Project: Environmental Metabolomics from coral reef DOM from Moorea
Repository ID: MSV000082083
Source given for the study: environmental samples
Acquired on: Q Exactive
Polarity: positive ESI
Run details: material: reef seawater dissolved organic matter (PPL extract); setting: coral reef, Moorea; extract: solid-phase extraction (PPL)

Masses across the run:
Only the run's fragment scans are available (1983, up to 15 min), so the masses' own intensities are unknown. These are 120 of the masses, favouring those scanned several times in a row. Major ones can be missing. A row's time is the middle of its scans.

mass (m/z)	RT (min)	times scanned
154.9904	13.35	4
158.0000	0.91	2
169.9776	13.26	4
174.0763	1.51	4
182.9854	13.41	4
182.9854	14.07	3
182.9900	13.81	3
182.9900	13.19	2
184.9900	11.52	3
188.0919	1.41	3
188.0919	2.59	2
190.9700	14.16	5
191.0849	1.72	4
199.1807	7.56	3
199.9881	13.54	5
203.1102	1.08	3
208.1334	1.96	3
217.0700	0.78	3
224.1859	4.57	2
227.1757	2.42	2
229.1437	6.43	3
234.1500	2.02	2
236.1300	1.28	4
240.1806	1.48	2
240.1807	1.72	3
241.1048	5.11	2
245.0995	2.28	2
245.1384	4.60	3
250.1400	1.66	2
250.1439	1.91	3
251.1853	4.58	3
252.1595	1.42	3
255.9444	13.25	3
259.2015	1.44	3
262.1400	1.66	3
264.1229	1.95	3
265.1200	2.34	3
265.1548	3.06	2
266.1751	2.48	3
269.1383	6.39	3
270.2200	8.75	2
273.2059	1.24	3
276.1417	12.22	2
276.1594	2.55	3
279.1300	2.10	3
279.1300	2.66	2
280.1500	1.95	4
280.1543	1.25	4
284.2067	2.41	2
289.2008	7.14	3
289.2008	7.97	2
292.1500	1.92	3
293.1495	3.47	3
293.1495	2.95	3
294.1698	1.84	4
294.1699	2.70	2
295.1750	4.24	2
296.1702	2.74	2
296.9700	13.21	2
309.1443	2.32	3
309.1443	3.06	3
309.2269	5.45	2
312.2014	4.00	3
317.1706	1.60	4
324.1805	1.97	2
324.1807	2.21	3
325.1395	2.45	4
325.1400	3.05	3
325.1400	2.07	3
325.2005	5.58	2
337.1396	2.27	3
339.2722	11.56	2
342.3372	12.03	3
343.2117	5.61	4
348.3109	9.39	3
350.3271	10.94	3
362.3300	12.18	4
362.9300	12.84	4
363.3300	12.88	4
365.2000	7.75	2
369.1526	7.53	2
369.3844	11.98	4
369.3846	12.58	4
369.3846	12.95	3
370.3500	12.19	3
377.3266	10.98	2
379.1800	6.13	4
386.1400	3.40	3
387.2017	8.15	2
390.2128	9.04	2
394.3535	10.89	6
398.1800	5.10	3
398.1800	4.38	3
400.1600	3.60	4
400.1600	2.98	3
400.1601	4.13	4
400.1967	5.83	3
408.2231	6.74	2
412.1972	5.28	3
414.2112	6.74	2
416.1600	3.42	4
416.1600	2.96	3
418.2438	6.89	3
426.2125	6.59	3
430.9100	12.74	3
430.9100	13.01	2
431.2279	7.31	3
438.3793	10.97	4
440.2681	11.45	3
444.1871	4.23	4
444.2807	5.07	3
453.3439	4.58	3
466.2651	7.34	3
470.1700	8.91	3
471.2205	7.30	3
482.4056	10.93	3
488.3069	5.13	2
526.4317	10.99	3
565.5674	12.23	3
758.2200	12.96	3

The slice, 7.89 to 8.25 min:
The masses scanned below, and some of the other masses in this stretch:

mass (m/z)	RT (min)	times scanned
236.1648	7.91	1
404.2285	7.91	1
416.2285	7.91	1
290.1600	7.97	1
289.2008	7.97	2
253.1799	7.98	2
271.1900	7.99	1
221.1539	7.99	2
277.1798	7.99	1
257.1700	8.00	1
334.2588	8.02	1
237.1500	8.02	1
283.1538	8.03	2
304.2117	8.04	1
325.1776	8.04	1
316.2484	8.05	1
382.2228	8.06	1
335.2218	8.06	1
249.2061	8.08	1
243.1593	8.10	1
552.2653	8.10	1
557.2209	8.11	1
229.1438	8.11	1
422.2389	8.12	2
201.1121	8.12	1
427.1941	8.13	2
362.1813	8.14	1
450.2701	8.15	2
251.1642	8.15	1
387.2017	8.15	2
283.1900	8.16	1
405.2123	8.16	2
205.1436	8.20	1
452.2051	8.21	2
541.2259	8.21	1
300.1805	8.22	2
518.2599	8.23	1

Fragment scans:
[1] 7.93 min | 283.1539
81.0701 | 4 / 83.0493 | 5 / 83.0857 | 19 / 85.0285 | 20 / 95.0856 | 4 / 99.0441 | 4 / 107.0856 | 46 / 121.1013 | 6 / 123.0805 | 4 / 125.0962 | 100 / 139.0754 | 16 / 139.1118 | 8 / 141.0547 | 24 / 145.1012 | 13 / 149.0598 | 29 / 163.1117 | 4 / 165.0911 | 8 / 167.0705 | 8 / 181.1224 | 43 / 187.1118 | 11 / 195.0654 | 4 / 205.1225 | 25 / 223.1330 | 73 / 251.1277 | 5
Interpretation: The ion is C15H23O5+. (p = 1.00).
Peak assignments: 251.1277 = C14H19O4+ (CH4O lost); 223.1330 = C13H19O3+ (C2H4O2 lost); 205.1225 = C13H17O2+ (C2H6O3 lost); 187.1118 = C13H15O+; 181.1224 = C11H17O2+; 167.0705 = C9H11O3+; 165.0911 = C10H13O2+; 149.0598 = C9H9O2+; 145.1012 = C11H13+; 141.0547 = C7H9O3+; 139.1118 = C9H15O+; 139.0754 = C8H11O2+; 125.0962 = C8H13O+; 121.1013 = C9H13+; 107.0856 = C8H11+; 95.0856 = C7H11+; 85.0285 = C4H5O2+; 83.0857 = C6H11+; 83.0493 = C5H7O+

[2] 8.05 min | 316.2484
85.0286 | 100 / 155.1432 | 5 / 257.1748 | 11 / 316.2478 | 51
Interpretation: acylcarnitine; CAR 10:0; C17H33NO4; [M+H]+.
Peak assignments: 316.2478 = precursor; 257.1748 = C14H25O4+ (C3H9N lost); 155.1432 = C10H19O+; 85.0286 = C4H5O2+

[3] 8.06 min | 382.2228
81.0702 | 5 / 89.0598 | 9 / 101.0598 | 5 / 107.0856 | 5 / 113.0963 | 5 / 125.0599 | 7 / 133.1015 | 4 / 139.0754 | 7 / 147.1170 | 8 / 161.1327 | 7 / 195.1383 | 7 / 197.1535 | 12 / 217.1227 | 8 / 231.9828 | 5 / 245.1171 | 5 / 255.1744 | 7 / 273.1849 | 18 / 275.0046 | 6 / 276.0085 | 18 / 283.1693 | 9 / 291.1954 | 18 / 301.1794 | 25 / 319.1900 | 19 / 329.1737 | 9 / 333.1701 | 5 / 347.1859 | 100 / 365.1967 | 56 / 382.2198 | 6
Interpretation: Ion C20H32NO6+, likely [M+NH4]+ of C20H28O6; structure open. (p = 0.97).
Peak assignments: 382.2198 = precursor; 365.1967 = C20H29O6+ (NH3 lost); 347.1859 = C20H27O5+ (H2O + NH3 lost); 333.1701 = C19H25O5+; 319.1900 = C19H27O4+ (CH5NO2 lost); 301.1794 = C19H25O3+; 291.1954 = C18H27O3+ (C2H5NO3 lost); 283.1693 = C19H23O2+; 273.1849 = C18H25O2+; 255.1744 = C18H23O+; 217.1227 = C14H17O2+; 197.1535 = C12H21O2+; 195.1383 = C12H19O2+; 161.1327 = C12H17+; 147.1170 = C11H15+; 139.0754 = C8H11O2+; 133.1015 = C10H13+; 125.0599 = C7H9O2+; 113.0963 = C7H13O+; 107.0856 = C8H11+; 101.0598 = C5H9O2+; 89.0598 = C4H9O2+; 81.0702 = C6H9+

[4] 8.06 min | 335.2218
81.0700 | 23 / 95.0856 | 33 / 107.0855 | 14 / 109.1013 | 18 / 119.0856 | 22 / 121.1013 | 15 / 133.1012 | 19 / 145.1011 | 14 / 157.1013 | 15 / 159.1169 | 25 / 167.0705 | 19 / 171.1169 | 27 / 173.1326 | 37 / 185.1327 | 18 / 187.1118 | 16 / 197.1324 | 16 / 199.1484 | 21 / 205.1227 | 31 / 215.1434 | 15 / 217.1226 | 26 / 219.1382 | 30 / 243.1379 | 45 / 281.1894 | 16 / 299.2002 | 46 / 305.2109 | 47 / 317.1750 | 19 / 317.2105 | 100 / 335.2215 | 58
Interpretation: The ion is C20H31O4+. (p = 1.00).
Peak assignments: 335.2215 = precursor; 317.2105 = C20H29O3+ (H2O lost); 305.2109 = C19H29O3+ (CH2O lost); 299.2002 = C20H27O2+ (2 H2O lost); 281.1894 = C20H25O+ (3 H2O lost); 219.1382 = C14H19O2+; 217.1226 = C14H17O2+; 215.1434 = C15H19O+; 205.1227 = C13H17O2+; 199.1484 = C15H19+; 187.1118 = C13H15O+; 185.1327 = C14H17+; 173.1326 = C13H17+; 171.1169 = C13H15+; 167.0705 = C9H11O3+; 159.1169 = C12H15+; 157.1013 = C12H13+; 145.1011 = C11H13+; 133.1012 = C10H13+; 121.1013 = C9H13+; 119.0856 = C9H11+; 109.1013 = C8H13+; 107.0855 = C8H11+; 95.0856 = C7H11+; 81.0700 = C6H9+

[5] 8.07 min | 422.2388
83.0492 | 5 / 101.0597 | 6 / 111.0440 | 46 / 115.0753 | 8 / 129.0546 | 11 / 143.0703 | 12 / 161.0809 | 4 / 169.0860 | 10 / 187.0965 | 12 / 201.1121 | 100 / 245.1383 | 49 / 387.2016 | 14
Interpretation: Ion C19H36NO9+, likely [M+NH4]+ of C19H32O9; structure open. (p = 0.98).
Peak assignments: 387.2016 = C19H31O8+ (H2O + NH3 lost); 245.1383 = C12H21O5+; 201.1121 = C10H17O4+; 187.0965 = C9H15O4+; 169.0860 = C9H13O3+; 143.0703 = C7H11O3+; 129.0546 = C6H9O3+; 115.0753 = C6H11O2+; 111.0440 = C6H7O2+; 101.0597 = C5H9O2+; 83.0492 = C5H7O+

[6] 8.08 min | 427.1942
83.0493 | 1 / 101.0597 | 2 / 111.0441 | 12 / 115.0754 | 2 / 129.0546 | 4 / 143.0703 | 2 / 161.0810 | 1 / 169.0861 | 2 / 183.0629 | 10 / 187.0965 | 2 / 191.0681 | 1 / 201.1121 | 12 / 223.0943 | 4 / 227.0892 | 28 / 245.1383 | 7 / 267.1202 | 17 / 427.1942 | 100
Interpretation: Appears at about the same time as scan 5, and the two masses fit one molecule, C19H32O9, as [M+NH4]+ there and [M+Na]+ here. That would make the ion C19H32NaO9+.
Peak assignments: 427.1942 = precursor; 267.1202 = C12H20NaO5+; 245.1383 = C12H21O5+; 227.0892 = C9H16NaO5+; 223.0943 = C10H16NaO4+; 201.1121 = C10H17O4+; 191.0681 = C9H12NaO3+; 187.0965 = C9H15O4+; 183.0629 = C7H12NaO4+; 169.0861 = C9H13O3+; 143.0703 = C7H11O3+; 129.0546 = C6H9O3+; 115.0754 = C6H11O2+; 111.0441 = C6H7O2+; 101.0597 = C5H9O2+; 83.0493 = C5H7O+

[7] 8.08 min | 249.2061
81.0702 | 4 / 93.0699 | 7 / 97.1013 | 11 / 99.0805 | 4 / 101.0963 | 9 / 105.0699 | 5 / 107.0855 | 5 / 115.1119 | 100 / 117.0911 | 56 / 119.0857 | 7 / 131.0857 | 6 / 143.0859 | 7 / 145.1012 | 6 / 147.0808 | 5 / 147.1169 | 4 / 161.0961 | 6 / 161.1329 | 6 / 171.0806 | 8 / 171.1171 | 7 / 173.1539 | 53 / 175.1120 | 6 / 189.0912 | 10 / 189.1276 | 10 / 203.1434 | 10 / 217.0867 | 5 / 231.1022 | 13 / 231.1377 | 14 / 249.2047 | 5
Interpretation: Ion C13H29O4+, likely [M+H]+ of C13H28O4; structure open. (p = 0.99). Class: Organooxygen compounds.
Peak assignments: 249.2047 = precursor; 173.1539 = C10H21O2+ (C3H8O2 lost); 161.1329 = C12H17+; 147.1169 = C11H15+; 119.0857 = C9H11+; 117.0911 = C6H13O2+; 115.1119 = C7H15O+; 107.0855 = C8H11+; 105.0699 = C8H9+; 101.0963 = C6H13O+; 99.0805 = C6H11O+; 97.1013 = C7H13+; 93.0699 = C7H9+; 81.0702 = C6H9+

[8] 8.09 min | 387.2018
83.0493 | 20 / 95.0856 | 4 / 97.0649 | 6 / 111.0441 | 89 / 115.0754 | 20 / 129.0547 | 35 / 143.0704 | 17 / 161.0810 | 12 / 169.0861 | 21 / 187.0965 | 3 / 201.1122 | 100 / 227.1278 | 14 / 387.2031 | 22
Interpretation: Appears at about the same time as scan 5, and together they fit one molecule, C19H32O9, as [M+NH4]+ there and [M+H-H2O]+ here. So this ion is probably C19H31O8+.
Peak assignments: 387.2031 = precursor; 227.1278 = C12H19O4+; 201.1122 = C10H17O4+; 169.0861 = C9H13O3+; 161.0810 = C7H13O4+; 143.0704 = C7H11O3+; 129.0547 = C6H9O3+; 115.0754 = C6H11O2+; 111.0441 = C6H7O2+; 97.0649 = C6H9O+; 83.0493 = C5H7O+

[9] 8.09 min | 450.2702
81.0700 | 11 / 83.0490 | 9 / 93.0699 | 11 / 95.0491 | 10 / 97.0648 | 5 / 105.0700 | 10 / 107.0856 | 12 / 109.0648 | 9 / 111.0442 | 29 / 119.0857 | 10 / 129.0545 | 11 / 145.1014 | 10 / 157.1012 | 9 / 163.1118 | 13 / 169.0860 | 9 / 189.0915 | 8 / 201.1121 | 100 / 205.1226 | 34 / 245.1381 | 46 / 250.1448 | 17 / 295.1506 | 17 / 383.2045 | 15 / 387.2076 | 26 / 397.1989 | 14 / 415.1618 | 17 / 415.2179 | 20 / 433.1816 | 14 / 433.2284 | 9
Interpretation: Tentative composition C21H40NO9+. (p = 0.52).
Peak assignments: 245.1381 = C12H21O5+; 205.1226 = C13H17O2+; 201.1121 = C10H17O4+; 189.0915 = C12H13O2+; 169.0860 = C9H13O3+; 163.1118 = C11H15O+; 157.1012 = C12H13+; 145.1014 = C11H13+; 129.0545 = C6H9O3+; 119.0857 = C9H11+; 111.0442 = C6H7O2+; 109.0648 = C7H9O+; 107.0856 = C8H11+; 105.0700 = C8H9+; 97.0648 = C6H9O+; 95.0491 = C6H7O+; 93.0699 = C7H9+; 83.0490 = C5H7O+; 81.0700 = C6H9+

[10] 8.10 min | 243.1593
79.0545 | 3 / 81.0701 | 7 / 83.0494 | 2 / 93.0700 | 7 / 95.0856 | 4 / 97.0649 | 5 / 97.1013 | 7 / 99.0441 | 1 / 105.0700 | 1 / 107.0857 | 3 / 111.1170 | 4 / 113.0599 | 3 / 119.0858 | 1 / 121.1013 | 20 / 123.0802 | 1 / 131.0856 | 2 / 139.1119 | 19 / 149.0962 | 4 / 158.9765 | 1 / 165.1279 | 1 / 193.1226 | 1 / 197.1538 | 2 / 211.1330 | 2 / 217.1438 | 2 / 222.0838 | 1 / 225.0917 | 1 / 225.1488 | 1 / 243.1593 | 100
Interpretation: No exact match. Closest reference: 10-Methoxy-10-oxodecanoic acid, COC(=O)CCCCCCCCC(=O)O ([M+H]+ 217.1434), shifted by +26.0157 (+C2H2). Ion C13H23O4+, neutral C13H22O4. Suggests C2H2 more (two carbons and a double bond). Treat the relationship as a lead only.
Peak assignments: 243.1593 = precursor; 217.1438 = C11H21O4+ (C2H2 lost); 211.1330 = C12H19O3+ (CH4O lost); 197.1538 = C12H21O2+ (CH2O2 lost); 193.1226 = C12H17O2+; 165.1279 = C11H17O+ (C2H6O3 lost); 149.0962 = C10H13O+; 139.1119 = C9H15O+; 131.0856 = C10H11+; 123.0802 = C8H11O+; 121.1013 = C9H13+; 119.0858 = C9H11+; 111.1170 = C8H15+; 107.0857 = C8H11+; 105.0700 = C8H9+; 97.1013 = C7H13+; 97.0649 = C6H9O+; 95.0856 = C7H11+; 93.0700 = C7H9+; 83.0494 = C5H7O+; 81.0701 = C6H9+; 79.0545 = C6H7+

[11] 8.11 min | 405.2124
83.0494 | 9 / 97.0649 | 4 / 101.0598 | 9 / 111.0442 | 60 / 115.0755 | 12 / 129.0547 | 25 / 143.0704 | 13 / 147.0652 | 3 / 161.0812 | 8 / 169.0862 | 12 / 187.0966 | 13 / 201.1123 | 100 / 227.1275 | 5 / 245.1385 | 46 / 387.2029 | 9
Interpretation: Appears at about the same time as scan 5, and together they fit one molecule, C19H32O9, as [M+NH4]+ there and [M+H]+ here. That would make the ion C19H33O9+.
Peak assignments: 245.1385 = C12H21O5+; 227.1275 = C12H19O4+; 201.1123 = C10H17O4+; 187.0966 = C9H15O4+; 169.0862 = C9H13O3+; 161.0812 = C7H13O4+; 143.0704 = C7H11O3+; 129.0547 = C6H9O3+; 115.0755 = C6H11O2+; 111.0442 = C6H7O2+; 101.0598 = C5H9O2+; 83.0494 = C5H7O+

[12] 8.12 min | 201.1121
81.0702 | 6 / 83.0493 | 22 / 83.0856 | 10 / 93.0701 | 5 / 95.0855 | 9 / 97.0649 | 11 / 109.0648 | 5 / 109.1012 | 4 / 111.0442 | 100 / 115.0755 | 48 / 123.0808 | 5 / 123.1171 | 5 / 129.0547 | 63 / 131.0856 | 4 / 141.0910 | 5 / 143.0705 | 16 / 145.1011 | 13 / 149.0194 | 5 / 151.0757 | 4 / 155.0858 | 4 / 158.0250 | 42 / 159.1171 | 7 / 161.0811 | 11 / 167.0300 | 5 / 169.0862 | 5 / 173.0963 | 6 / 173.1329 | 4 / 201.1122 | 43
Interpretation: The ion is C10H17O4+. (p = 0.96).
Peak assignments: 201.1122 = precursor; 169.0862 = C9H13O3+ (CH4O lost); 161.0811 = C7H13O4+ (C3H4 lost); 143.0705 = C7H11O3+ (C3H6O lost); 141.0910 = C8H13O2+ (C2H4O2 lost); 129.0547 = C6H9O3+ (C4H8O lost); 123.1171 = C9H15+ (CH2O4 lost); 123.0808 = C8H11O+ (C2H6O3 lost); 115.0755 = C6H11O2+ (C4H6O2 lost); 111.0442 = C6H7O2+ (C4H10O2 lost); 109.0648 = C7H9O+ (C3H8O3 lost); 97.0649 = C6H9O+; 95.0855 = C7H11+; 93.0701 = C7H9+; 83.0856 = C6H11+; 83.0493 = C5H7O+; 81.0702 = C6H9+

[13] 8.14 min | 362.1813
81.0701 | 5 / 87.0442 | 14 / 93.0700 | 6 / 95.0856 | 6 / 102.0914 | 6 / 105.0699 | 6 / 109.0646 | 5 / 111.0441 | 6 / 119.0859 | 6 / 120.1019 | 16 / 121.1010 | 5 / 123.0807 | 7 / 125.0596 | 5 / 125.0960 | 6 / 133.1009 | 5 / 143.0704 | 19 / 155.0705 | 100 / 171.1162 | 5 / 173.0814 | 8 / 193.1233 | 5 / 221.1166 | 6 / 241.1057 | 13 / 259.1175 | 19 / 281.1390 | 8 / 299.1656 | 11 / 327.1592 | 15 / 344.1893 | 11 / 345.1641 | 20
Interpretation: Ion C16H28NO8+, likely [M+NH4]+ of C16H24O8; structure open. (p = 0.94).
Peak assignments: 281.1390 = C15H21O5+; 259.1175 = C12H19O6+; 221.1166 = C13H17O3+; 193.1233 = C12H17O2+; 173.0814 = C8H13O4+; 171.1162 = C13H15+; 155.0705 = C8H11O3+; 143.0704 = C7H11O3+; 133.1009 = C10H13+; 125.0960 = C8H13O+; 125.0596 = C7H9O2+; 123.0807 = C8H11O+; 121.1010 = C9H13+; 119.0859 = C9H11+; 111.0441 = C6H7O2+; 109.0646 = C7H9O+; 105.0699 = C8H9+; 95.0856 = C7H11+; 93.0700 = C7H9+; 87.0442 = C4H7O2+; 81.0701 = C6H9+
Structure candidates for C16H24O8 [M+NH4]+, most likely first: CC1CC(=O)OC(C)CC(=O)OC(C)CC(=O)OC(C)CC(=O)O1 (0.53); something else (0.47)

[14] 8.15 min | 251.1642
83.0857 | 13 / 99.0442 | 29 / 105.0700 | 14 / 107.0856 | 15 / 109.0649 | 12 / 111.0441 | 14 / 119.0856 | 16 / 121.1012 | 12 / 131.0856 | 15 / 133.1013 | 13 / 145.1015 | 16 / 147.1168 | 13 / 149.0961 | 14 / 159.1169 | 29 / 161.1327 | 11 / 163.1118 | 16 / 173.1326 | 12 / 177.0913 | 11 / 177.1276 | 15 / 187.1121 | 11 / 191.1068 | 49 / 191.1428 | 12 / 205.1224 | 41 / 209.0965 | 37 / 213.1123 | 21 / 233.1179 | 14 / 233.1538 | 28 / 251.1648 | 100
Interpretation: The ion is C15H23O3+. (p = 1.00).
Peak assignments: 251.1648 = precursor; 233.1538 = C15H21O2+ (H2O lost); 205.1224 = C13H17O2+ (C2H6O lost); 191.1428 = C13H19O+ (C2H4O2 lost); 191.1068 = C12H15O2+ (C3H8O lost); 187.1121 = C13H15O+; 177.1276 = C12H17O+ (C3H6O2 lost); 177.0913 = C11H13O2+ (C4H10O lost); 173.1326 = C13H17+ (C2H6O3 lost); 163.1118 = C11H15O+ (C4H8O2 lost); 161.1327 = C12H17+ (C3H6O3 lost); 159.1169 = C12H15+ (C3H8O3 lost); 149.0961 = C10H13O+; 147.1168 = C11H15+; 145.1015 = C11H13+; 133.1013 = C10H13+; 131.0856 = C10H11+; 121.1012 = C9H13+; 119.0856 = C9H11+; 111.0441 = C6H7O2+; 109.0649 = C7H9O+; 107.0856 = C8H11+; 105.0700 = C8H9+; 99.0442 = C5H7O2+; 83.0857 = C6H11+

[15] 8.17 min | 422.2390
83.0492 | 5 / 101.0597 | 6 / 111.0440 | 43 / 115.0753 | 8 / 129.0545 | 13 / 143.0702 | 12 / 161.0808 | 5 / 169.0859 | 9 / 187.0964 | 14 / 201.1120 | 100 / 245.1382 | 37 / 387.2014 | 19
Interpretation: Ion C19H36NO9+, likely [M+NH4]+ of C19H32O9; structure open. (p = 0.98).
Peak assignments: 387.2014 = C19H31O8+ (H2O + NH3 lost); 245.1382 = C12H21O5+; 201.1120 = C10H17O4+; 187.0964 = C9H15O4+; 169.0859 = C9H13O3+; 161.0808 = C7H13O4+; 143.0702 = C7H11O3+; 129.0545 = C6H9O3+; 115.0753 = C6H11O2+; 111.0440 = C6H7O2+; 101.0597 = C5H9O2+; 83.0492 = C5H7O+

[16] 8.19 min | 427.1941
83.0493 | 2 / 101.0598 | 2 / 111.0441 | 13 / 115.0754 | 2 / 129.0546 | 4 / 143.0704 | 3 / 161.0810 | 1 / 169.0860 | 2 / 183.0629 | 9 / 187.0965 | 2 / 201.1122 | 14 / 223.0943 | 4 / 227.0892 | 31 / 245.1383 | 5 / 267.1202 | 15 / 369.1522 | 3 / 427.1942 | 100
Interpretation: Appears at about the same time as scan 5, and together they fit one molecule, C19H32O9, as [M+NH4]+ there and [M+Na]+ here. The ion is then C19H32NaO9+.
Peak assignments: 427.1942 = precursor; 369.1522 = C16H26NaO8+ (C3H6O lost); 267.1202 = C12H20NaO5+; 245.1383 = C12H21O5+; 227.0892 = C9H16NaO5+; 223.0943 = C10H16NaO4+; 201.1122 = C10H17O4+; 187.0965 = C9H15O4+; 183.0629 = C7H12NaO4+; 169.0860 = C9H13O3+; 143.0704 = C7H11O3+; 129.0546 = C6H9O3+; 115.0754 = C6H11O2+; 111.0441 = C6H7O2+; 101.0598 = C5H9O2+; 83.0493 = C5H7O+

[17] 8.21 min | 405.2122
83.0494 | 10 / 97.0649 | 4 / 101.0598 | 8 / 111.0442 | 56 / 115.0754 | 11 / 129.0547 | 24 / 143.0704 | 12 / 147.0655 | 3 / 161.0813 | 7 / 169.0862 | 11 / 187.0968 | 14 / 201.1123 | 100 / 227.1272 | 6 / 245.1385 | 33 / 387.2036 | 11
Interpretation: Elutes with scan 5, and the two masses fit one molecule, C19H32O9, as [M+NH4]+ there and [M+H]+ here. So this ion is probably C19H33O9+.
Peak assignments: 245.1385 = C12H21O5+; 227.1272 = C12H19O4+; 201.1123 = C10H17O4+; 187.0968 = C9H15O4+; 169.0862 = C9H13O3+; 161.0813 = C7H13O4+; 143.0704 = C7H11O3+; 129.0547 = C6H9O3+; 115.0754 = C6H11O2+; 111.0442 = C6H7O2+; 101.0598 = C5H9O2+; 97.0649 = C6H9O+; 83.0494 = C5H7O+

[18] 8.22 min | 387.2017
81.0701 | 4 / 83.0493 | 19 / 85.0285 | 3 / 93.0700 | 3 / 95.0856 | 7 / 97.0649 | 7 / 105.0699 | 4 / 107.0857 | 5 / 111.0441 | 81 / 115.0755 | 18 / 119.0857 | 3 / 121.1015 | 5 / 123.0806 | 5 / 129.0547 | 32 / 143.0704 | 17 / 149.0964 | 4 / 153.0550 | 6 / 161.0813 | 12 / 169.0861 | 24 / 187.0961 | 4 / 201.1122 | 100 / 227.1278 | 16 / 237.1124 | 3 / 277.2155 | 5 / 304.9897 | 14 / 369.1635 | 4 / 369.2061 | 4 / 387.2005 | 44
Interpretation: Elutes with scan 5, and the two masses fit one molecule, C19H32O9, as [M+NH4]+ there and [M+H-H2O]+ here. That would make the ion C19H31O8+.
Peak assignments: 387.2005 = precursor; 227.1278 = C12H19O4+; 201.1122 = C10H17O4+; 187.0961 = C9H15O4+; 169.0861 = C9H13O3+; 161.0813 = C7H13O4+; 153.0550 = C8H9O3+; 143.0704 = C7H11O3+; 129.0547 = C6H9O3+; 123.0806 = C8H11O+; 121.1015 = C9H13+; 115.0755 = C6H11O2+; 111.0441 = C6H7O2+; 107.0857 = C8H11+; 97.0649 = C6H9O+; 95.0856 = C7H11+; 83.0493 = C5H7O+; 81.0701 = C6H9+

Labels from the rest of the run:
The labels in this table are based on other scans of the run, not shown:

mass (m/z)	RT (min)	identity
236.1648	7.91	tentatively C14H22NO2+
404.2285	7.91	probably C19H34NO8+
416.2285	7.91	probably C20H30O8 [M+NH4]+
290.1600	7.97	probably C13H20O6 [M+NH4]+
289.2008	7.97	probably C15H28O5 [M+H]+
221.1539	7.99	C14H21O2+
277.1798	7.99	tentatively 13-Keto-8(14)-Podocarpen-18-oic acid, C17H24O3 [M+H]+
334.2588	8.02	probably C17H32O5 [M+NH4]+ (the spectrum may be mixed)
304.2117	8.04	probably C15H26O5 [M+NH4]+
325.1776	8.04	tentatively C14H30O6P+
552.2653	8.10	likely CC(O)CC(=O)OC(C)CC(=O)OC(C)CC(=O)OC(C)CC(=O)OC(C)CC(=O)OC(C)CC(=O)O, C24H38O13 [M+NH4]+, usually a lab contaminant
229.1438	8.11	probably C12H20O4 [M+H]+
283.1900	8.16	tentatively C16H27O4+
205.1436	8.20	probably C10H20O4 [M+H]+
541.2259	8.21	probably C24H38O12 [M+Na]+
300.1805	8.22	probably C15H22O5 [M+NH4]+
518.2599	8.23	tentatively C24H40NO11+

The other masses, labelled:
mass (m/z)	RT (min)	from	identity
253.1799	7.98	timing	probably [M+H-2H2O]+ of the molecule that gives 289.2008 (C15H28O5)
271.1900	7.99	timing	probably [M+H-H2O]+ of the molecule that gives 289.2008 (C15H28O5)
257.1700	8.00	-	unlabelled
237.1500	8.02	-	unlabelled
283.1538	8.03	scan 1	C15H23O5+
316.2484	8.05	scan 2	CAR 10:0, C17H33NO4 [M+H]+
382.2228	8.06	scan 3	probably C20H28O6 [M+NH4]+
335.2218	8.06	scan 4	C20H31O4+
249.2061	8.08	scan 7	probably C13H28O4 [M+H]+
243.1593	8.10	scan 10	probably C13H22O4 [M+H]+
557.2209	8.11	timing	probably [M+Na]+ of the molecule that gives 552.2653 (C24H38O13), usually a lab contaminant
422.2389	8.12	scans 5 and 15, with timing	probably [M+NH4]+ of the molecule that gives 405.2123 (C19H32O9)
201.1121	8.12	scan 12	C10H17O4+
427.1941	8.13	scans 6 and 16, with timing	probably [M+Na]+ of the molecule that gives 405.2123 (C19H32O9)
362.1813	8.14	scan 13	probably C16H24O8 [M+NH4]+
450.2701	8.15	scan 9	tentatively C21H40NO9+
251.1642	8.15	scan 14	C15H23O3+
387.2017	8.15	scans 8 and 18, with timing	probably [M+H-H2O]+ of the molecule that gives 405.2123 (C19H32O9)
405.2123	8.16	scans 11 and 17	probably C19H32O9 [M+H]+
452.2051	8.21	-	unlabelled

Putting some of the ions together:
- At 7.97 min, 3 masses probably come from one molecule, C15H28O5: 289.2008 [M+H]+, 271.1900 [M+H-H2O]+ and 253.1799 [M+H-2H2O]+.
- At 8.10 min, 2 masses probably come from one molecule, likely CC(O)CC(=O)OC(C)CC(=O)OC(C)CC(=O)OC(C)CC(=O)OC(C)CC(=O)OC(C)CC(=O)O (C24H38O13), usually a lab contaminant: 552.2653 [M+NH4]+ and 557.2209 [M+Na]+.
- At 8.16 min, 4 masses probably come from one molecule, C19H32O9: 405.2123 [M+H]+, 427.1941 [M+Na]+, 422.2389 [M+NH4]+ and 387.2017 [M+H-H2O]+.